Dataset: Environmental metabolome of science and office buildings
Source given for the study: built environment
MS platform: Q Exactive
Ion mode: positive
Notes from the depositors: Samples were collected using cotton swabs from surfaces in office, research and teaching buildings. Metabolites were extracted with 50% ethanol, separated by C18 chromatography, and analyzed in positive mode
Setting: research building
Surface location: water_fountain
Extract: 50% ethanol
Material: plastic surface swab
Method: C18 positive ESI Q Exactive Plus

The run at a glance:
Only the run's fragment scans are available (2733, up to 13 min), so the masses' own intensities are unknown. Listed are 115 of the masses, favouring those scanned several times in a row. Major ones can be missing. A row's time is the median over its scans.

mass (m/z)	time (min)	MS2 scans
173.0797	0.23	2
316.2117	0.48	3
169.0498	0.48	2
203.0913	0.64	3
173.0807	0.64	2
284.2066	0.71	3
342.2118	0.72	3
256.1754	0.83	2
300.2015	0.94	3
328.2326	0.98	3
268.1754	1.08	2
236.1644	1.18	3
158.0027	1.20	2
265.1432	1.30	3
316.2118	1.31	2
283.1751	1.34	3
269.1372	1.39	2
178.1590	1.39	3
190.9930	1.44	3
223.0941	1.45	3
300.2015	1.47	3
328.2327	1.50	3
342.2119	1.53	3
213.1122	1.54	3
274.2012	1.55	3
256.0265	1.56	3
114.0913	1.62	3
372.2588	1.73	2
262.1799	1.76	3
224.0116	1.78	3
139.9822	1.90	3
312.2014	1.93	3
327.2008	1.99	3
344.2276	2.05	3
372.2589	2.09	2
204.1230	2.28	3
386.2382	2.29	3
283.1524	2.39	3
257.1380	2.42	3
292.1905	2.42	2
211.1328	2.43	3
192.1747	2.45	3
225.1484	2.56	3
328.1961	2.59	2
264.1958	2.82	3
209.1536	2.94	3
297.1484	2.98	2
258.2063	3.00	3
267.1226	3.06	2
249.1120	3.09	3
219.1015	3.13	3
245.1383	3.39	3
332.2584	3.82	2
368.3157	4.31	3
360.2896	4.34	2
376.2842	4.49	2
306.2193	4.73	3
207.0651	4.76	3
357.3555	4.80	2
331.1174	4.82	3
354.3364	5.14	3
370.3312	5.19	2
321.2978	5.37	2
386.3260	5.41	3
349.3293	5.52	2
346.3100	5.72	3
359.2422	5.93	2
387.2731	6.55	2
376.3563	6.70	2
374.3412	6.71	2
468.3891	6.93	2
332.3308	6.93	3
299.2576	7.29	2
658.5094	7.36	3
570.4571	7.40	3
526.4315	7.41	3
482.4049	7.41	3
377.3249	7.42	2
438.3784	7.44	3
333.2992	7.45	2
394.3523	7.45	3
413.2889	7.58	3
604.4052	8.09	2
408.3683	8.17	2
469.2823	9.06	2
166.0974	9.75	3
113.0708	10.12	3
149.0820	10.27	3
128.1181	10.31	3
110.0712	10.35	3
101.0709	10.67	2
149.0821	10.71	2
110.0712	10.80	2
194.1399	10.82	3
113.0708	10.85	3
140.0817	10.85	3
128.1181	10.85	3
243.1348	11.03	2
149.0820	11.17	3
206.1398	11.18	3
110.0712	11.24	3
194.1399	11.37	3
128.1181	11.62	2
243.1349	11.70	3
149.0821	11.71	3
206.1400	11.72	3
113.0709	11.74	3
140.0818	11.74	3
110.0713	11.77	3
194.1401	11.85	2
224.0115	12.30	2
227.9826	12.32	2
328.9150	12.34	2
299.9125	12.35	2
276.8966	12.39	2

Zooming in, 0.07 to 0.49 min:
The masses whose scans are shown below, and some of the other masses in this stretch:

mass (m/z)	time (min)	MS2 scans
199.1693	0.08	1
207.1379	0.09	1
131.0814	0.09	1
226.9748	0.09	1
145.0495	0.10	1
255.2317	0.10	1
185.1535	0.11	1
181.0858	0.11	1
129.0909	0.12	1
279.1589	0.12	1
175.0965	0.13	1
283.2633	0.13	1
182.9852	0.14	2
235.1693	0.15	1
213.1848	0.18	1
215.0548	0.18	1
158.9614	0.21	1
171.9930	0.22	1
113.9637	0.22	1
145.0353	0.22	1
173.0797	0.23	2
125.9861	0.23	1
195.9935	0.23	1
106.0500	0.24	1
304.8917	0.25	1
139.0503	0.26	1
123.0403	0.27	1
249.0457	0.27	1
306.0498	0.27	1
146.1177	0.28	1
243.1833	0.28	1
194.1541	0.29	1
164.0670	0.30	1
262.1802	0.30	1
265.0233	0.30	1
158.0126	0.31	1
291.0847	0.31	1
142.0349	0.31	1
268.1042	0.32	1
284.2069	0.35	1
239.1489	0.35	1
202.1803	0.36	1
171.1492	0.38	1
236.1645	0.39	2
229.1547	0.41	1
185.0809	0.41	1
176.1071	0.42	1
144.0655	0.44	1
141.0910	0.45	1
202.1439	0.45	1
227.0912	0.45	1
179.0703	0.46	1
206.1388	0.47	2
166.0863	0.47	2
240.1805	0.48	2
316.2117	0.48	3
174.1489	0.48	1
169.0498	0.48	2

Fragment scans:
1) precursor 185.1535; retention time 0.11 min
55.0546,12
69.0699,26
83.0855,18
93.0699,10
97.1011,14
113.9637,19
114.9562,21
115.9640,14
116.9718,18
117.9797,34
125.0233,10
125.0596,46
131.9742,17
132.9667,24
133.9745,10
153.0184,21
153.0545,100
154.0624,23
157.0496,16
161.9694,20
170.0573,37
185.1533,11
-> C11H21O2+; most likely C11H20O2 as [M+H]+. No structure assigned. Much of the strong signal is not assigned to this ion.

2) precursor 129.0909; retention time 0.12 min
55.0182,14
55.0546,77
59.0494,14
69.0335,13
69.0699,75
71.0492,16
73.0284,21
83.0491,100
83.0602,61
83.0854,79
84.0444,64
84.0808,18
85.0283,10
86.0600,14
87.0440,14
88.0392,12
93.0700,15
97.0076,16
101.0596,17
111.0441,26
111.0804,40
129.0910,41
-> Precursor loses H2O to 111.0804, CH2O2 to 83.0854, C2H6O to 83.0491, C2H4O2 to 69.0699. Low-mass fragments fit 111.0804 C7H11O+, 101.0596 C5H9O2+, 87.0440 C4H7O2+, 86.0600 C4H8NO+, 85.0283 C4H5O2+, 84.0808 C5H10N+, 84.0444 C4H6NO+, 83.0854 C6H11+, 83.0602 C4H7N2+, 83.0491 C5H7O+, 73.0284 C3H5O2+, 71.0492 C4H7O+, 69.0699 C5H9+, 69.0335 C4H5O+, 59.0494 C3H7O+, 55.0546 C4H7+, 55.0182 C3H3O+. Commonly read as 84.0808 (lysine or pipecolate immonium), 84.0444 (glutamate or glutamine fragment), though other structures fit. No confident formula. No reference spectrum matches.

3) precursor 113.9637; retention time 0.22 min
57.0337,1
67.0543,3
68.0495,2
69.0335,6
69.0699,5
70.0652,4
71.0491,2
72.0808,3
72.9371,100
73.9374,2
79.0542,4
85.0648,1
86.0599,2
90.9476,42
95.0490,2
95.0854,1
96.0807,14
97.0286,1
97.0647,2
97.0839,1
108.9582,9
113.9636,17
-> Reads as iron adduct ion (FeC2H4NO+).

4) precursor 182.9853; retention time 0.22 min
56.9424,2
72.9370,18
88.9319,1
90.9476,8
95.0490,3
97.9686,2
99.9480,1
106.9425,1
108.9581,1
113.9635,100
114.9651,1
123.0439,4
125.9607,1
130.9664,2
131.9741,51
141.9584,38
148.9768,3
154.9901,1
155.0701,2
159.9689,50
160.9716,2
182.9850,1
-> Likely inorganic or metal-containing ion.

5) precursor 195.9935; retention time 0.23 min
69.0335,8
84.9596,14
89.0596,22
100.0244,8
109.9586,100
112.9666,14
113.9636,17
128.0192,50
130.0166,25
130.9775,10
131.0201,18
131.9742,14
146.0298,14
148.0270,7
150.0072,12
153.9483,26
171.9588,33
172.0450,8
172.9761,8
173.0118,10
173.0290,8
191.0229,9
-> Reads as iron adduct ion (FeC6H8N2O2+). This scan alone may not settle the call.

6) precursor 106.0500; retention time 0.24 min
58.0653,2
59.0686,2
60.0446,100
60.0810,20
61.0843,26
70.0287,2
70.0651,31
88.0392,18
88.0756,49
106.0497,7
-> [M+H]+ of C3H7NO3, probably SERINE, NC(CO)C(=O)O.

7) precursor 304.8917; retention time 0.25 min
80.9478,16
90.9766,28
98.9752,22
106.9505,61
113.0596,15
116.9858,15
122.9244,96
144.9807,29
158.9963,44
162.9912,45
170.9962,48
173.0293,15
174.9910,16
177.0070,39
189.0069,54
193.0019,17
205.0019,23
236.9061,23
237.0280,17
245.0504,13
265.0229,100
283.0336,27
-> No confident formula. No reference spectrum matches.

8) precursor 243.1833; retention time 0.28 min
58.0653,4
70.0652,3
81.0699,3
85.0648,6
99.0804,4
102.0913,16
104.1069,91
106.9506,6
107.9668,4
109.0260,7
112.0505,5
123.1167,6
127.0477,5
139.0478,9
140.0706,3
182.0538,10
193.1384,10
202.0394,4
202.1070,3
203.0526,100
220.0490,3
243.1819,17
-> Low-mass fragments fit 123.1167 C9H15+, 104.1069 C5H14NO+, 102.0913 C5H12NO+. Commonly read as 104.1069 (choline), though other structures fit. No confident formula. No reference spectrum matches.

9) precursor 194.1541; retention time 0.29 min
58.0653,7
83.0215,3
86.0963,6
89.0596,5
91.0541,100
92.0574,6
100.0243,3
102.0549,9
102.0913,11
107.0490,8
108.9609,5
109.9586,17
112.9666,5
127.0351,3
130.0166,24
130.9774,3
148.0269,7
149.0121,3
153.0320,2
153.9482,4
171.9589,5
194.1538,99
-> C12H20NO+; most likely C12H20NO as [M]+. No structure assigned. Likely class: Benzene and substituted derivatives.
Peak formulas, by exact mass: 58.0653 = C3H8N+; 86.0963 = C5H12N+; 91.0541 = C7H7+; 102.0913 = C5H12NO+; 107.0490 = C7H7O+; 194.1538 = precursor
Chance of each structure for C12H20NO [M]+: benzyl-(2-hydroxypropyl)-dimethylazanium, CC(O)C[N+](C)(C)Cc1ccccc1: 20%; benzyl-(3-hydroxypropyl)-dimethylazanium, C[N+](C)(CCCO)Cc1ccccc1: 4%; other: 76%

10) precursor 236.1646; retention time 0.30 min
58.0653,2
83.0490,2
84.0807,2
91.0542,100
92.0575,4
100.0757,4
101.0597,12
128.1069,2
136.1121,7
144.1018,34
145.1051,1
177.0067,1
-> Candidate ion formulas, none certain: C14H22NO2+, score 0.87. If right, neutral C14H21NO2, [M+H]+. If C14H22NO2+: peaks explained: 144.1018 C7H14NO2+, 136.1121 C9H14N+, 101.0597 C5H9O2+, 91.0542 C7H7+. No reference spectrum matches.

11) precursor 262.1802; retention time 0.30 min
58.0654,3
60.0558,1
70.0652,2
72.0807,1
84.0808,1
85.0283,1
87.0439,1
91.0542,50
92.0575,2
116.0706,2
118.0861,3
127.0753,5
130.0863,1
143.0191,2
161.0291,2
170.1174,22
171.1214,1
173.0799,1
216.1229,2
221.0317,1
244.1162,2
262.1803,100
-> C16H24NO2+; most likely C16H24NO2 as [M]+. No structure assigned.
Peak formulas, by exact mass: 58.0654 = C3H8N+; 70.0652 = C4H8N+; 91.0542 = C7H7+; 116.0706 = C5H10NO2+; 118.0861 = C5H12NO2+; 127.0753 = C7H11O2+; 170.1174 = C9H16NO2+; 262.1803 = precursor

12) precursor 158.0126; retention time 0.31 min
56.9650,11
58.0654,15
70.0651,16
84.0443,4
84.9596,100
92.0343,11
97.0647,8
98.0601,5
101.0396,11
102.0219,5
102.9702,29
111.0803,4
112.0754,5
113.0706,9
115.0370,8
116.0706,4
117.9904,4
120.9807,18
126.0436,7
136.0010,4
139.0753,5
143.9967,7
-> Likely inorganic or metal-containing ion. This scan alone may not settle the call.

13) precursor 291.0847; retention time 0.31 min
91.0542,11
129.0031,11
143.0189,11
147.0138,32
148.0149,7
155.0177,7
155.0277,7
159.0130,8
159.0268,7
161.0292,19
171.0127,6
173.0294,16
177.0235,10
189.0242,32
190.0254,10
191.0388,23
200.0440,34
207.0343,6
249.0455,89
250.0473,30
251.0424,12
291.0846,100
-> Low-mass fragments fit 91.0542 C7H7+. No confident formula. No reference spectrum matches.

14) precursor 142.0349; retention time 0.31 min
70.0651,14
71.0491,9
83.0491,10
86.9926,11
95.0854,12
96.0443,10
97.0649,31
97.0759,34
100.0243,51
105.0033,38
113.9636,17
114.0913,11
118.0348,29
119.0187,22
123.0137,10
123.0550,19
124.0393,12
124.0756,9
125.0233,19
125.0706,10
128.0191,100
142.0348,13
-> Precursor loses C2H2O to 100.0243. No confident formula. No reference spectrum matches.

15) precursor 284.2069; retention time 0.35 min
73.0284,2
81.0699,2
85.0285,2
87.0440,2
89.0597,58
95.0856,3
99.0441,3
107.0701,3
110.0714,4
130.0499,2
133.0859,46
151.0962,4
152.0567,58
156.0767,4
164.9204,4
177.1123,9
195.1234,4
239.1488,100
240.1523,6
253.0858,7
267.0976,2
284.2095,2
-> Tentative composition C12H30NO6+.
Peak formulas, by exact mass: 89.0597 = C4H9O2+; 133.0859 = C6H13O3+; 239.1488 = C10H23O6+; 284.2095 = precursor
Chance of each structure for C12H26O6 [M+NH4]+: 3,6,9,12,15-Pentaoxaheptadecan-1-ol, CCOCCOCCOCCOCCOCCO: 26%; other: 74%

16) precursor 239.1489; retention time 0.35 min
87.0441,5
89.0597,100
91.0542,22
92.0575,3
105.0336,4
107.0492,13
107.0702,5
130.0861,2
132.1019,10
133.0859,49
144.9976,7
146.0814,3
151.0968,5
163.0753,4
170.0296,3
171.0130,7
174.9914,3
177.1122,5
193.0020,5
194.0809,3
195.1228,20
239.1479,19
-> [M+H]+ of C10H22O6; a weak lead is pentaethylene glycol, OCCOCCOCCOCCOCCO or something close to it. Likely class: Organooxygen compounds.
Peak formulas, by exact mass: 87.0441 = C4H7O2+; 89.0597 = C4H9O2+; 91.0542 = C7H7+; 107.0492 = C7H7O+; 107.0702 = C4H11O3+; 133.0859 = C6H13O3+; 151.0968 = C6H15O4+; 177.1122 = C8H17O4+; 195.1228 = C8H19O5+; 239.1479 = precursor
Chance of each structure for C10H22O6 [M+H]+: pentaethylene glycol, OCCOCCOCCOCCOCCO: 43%; other: 57%

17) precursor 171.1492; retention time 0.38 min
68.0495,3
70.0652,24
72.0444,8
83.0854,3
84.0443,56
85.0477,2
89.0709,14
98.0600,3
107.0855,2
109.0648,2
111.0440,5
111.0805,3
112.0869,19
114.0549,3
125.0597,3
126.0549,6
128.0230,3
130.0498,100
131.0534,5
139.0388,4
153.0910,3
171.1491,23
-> Tentative composition C9H19N2O+.

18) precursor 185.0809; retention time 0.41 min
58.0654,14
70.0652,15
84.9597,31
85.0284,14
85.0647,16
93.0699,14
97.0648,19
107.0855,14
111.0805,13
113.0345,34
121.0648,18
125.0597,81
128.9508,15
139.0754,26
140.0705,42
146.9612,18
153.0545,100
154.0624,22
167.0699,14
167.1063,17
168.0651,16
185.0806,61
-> Precursor loses CH4O to 153.0545, CH2O2 to 139.0754, C2H4O2 to 125.0597, CH2O2 + H2O to 121.0648. Low-mass fragments fit 153.0545 C8H9O3+, 140.0705 C7H10NO2+, 139.0754 C8H11O2+, 125.0597 C7H9O2+, 121.0648 C8H9O+, 113.0345 C4H5N2O2+, 111.0805 C7H11O+, 107.0855 C8H11+, 97.0648 C6H9O+, 93.0699 C7H9+, 85.0647 C5H9O+, 85.0284 C4H5O2+. No confident formula. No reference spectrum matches.

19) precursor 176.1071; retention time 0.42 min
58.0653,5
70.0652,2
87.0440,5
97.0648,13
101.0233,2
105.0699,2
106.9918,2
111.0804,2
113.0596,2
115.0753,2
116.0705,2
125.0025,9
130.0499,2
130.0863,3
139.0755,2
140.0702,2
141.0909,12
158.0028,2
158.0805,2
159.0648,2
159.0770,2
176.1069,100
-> C11H14NO+; most likely C11H13NO as [M+H]+. No structure assigned.

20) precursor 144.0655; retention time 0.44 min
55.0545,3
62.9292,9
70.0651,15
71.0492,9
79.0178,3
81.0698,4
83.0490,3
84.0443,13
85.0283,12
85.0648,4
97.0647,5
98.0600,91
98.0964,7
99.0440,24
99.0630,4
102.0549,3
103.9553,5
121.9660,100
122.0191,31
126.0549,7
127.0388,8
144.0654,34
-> Ion formula C6H10NO3+; adduct and structure open.
Peak formulas, by exact mass: 70.0651 = C4H8N+; 71.0492 = C4H7O+; 84.0443 = C4H6NO+; 85.0283 = C4H5O2+; 85.0648 = C5H9O+; 98.0600 = C5H8NO+; 99.0440 = C5H7O2+; 126.0549 = C6H8NO2+; 127.0388 = C6H7O3+; 144.0654 = precursor

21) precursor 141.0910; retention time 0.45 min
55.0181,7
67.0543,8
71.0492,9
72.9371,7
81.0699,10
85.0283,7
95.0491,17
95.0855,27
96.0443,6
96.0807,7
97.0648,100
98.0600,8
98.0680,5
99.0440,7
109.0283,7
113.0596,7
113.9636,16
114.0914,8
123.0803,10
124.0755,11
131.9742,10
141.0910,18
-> Ion formula C8H13O2+; adduct and structure open.
Peak formulas, by exact mass: 55.0181 = C3H3O+; 67.0543 = C5H7+; 71.0492 = C4H7O+; 81.0699 = C6H9+; 85.0283 = C4H5O2+; 95.0491 = C6H7O+; 95.0855 = C7H11+; 97.0648 = C6H9O+; 99.0440 = C5H7O2+; 113.0596 = C6H9O2+; 123.0803 = C8H11O+; 141.0910 = precursor

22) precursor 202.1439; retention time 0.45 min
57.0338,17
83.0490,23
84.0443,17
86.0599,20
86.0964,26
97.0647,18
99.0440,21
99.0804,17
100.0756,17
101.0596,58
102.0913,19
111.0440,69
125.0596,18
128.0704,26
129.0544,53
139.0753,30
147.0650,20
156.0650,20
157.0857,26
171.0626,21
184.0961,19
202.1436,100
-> C10H20NO3+; most likely C10H19NO3 as [M+H]+. No structure assigned.
Peak formulas, by exact mass: 57.0338 = C3H5O+; 83.0490 = C5H7O+; 84.0443 = C4H6NO+; 86.0599 = C4H8NO+; 86.0964 = C5H12N+; 97.0647 = C6H9O+; 99.0440 = C5H7O2+; 99.0804 = C6H11O+; 100.0756 = C5H10NO+; 101.0596 = C5H9O2+; 102.0913 = C5H12NO+; 111.0440 = C6H7O2+; 125.0596 = C7H9O2+; 128.0704 = C6H10NO2+; 129.0544 = C6H9O3+; 139.0753 = C8H11O2+; 157.0857 = C8H13O3+; 202.1436 = precursor

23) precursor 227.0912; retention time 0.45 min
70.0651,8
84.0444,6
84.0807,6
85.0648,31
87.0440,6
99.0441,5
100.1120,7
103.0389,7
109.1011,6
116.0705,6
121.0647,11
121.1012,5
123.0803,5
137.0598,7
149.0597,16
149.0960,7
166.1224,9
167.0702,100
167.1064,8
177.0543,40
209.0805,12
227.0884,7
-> C11H15O5+; most likely C11H14O5 as [M+H]+. No structure assigned.
Peak formulas, by exact mass: 85.0648 = C5H9O+; 87.0440 = C4H7O2+; 99.0441 = C5H7O2+; 103.0389 = C4H7O3+; 109.1011 = C8H13+; 121.0647 = C8H9O+; 121.1012 = C9H13+; 123.0803 = C8H11O+; 137.0598 = C8H9O2+; 149.0597 = C9H9O2+; 149.0960 = C10H13O+; 167.0702 = C9H11O3+; 177.0543 = C10H9O3+; 209.0805 = C11H13O4+

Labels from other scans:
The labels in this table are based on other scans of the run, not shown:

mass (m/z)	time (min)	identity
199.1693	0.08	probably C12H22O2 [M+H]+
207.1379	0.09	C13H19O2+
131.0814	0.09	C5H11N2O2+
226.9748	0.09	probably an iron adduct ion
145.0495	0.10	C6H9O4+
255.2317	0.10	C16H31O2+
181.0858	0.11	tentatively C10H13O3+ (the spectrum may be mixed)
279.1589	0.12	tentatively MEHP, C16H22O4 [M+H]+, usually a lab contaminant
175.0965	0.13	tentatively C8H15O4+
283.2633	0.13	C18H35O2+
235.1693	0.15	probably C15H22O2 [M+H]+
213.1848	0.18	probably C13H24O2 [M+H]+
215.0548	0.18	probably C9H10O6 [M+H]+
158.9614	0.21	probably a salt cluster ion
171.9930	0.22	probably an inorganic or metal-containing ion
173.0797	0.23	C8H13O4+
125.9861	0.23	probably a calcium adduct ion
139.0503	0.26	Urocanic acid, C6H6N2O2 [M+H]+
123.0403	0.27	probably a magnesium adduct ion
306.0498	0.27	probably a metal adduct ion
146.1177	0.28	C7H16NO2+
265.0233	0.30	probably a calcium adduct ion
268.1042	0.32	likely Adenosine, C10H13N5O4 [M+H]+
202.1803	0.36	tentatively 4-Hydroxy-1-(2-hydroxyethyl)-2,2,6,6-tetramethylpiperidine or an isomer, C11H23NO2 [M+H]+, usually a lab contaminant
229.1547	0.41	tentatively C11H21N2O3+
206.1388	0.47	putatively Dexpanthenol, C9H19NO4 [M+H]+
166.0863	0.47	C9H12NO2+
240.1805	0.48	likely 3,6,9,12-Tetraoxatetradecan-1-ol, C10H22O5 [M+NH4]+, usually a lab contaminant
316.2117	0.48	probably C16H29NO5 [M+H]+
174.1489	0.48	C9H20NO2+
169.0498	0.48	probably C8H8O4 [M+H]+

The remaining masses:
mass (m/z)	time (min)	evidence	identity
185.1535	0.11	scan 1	probably C11H20O2 [M+H]+ (the spectrum may be mixed)
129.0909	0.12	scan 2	unknown
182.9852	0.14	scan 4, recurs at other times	probably an inorganic or metal-containing ion (perhaps background, or a peak's tail)
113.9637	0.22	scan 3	probably an iron adduct ion
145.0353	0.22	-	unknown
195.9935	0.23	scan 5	probably an iron adduct ion
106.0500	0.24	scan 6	likely SERINE, C3H7NO3 [M+H]+
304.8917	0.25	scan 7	unknown
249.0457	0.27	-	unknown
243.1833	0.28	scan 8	unknown
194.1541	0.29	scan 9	probably C12H20NO [M]+
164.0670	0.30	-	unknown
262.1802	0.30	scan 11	probably C16H24NO2 [M]+
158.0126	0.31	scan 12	probably an inorganic or metal-containing ion
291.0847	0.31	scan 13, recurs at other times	unknown (perhaps background, or a peak's tail)
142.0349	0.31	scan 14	unknown
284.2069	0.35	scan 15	tentatively C12H30NO6+
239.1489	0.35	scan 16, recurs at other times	tentatively pentaethylene glycol or an isomer, C10H22O6 [M+H]+, usually a lab contaminant (perhaps background, or a peak's tail)
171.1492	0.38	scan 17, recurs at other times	tentatively C9H19N2O+ (perhaps background, or a peak's tail)
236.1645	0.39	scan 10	unknown
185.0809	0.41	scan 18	unknown
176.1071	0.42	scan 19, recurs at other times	probably C11H13NO [M+H]+ (perhaps background, or a peak's tail)
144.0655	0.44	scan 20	C6H10NO3+
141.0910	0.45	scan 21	C8H13O2+
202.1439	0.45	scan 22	probably C10H19NO3 [M+H]+
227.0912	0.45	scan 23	probably C11H14O5 [M+H]+
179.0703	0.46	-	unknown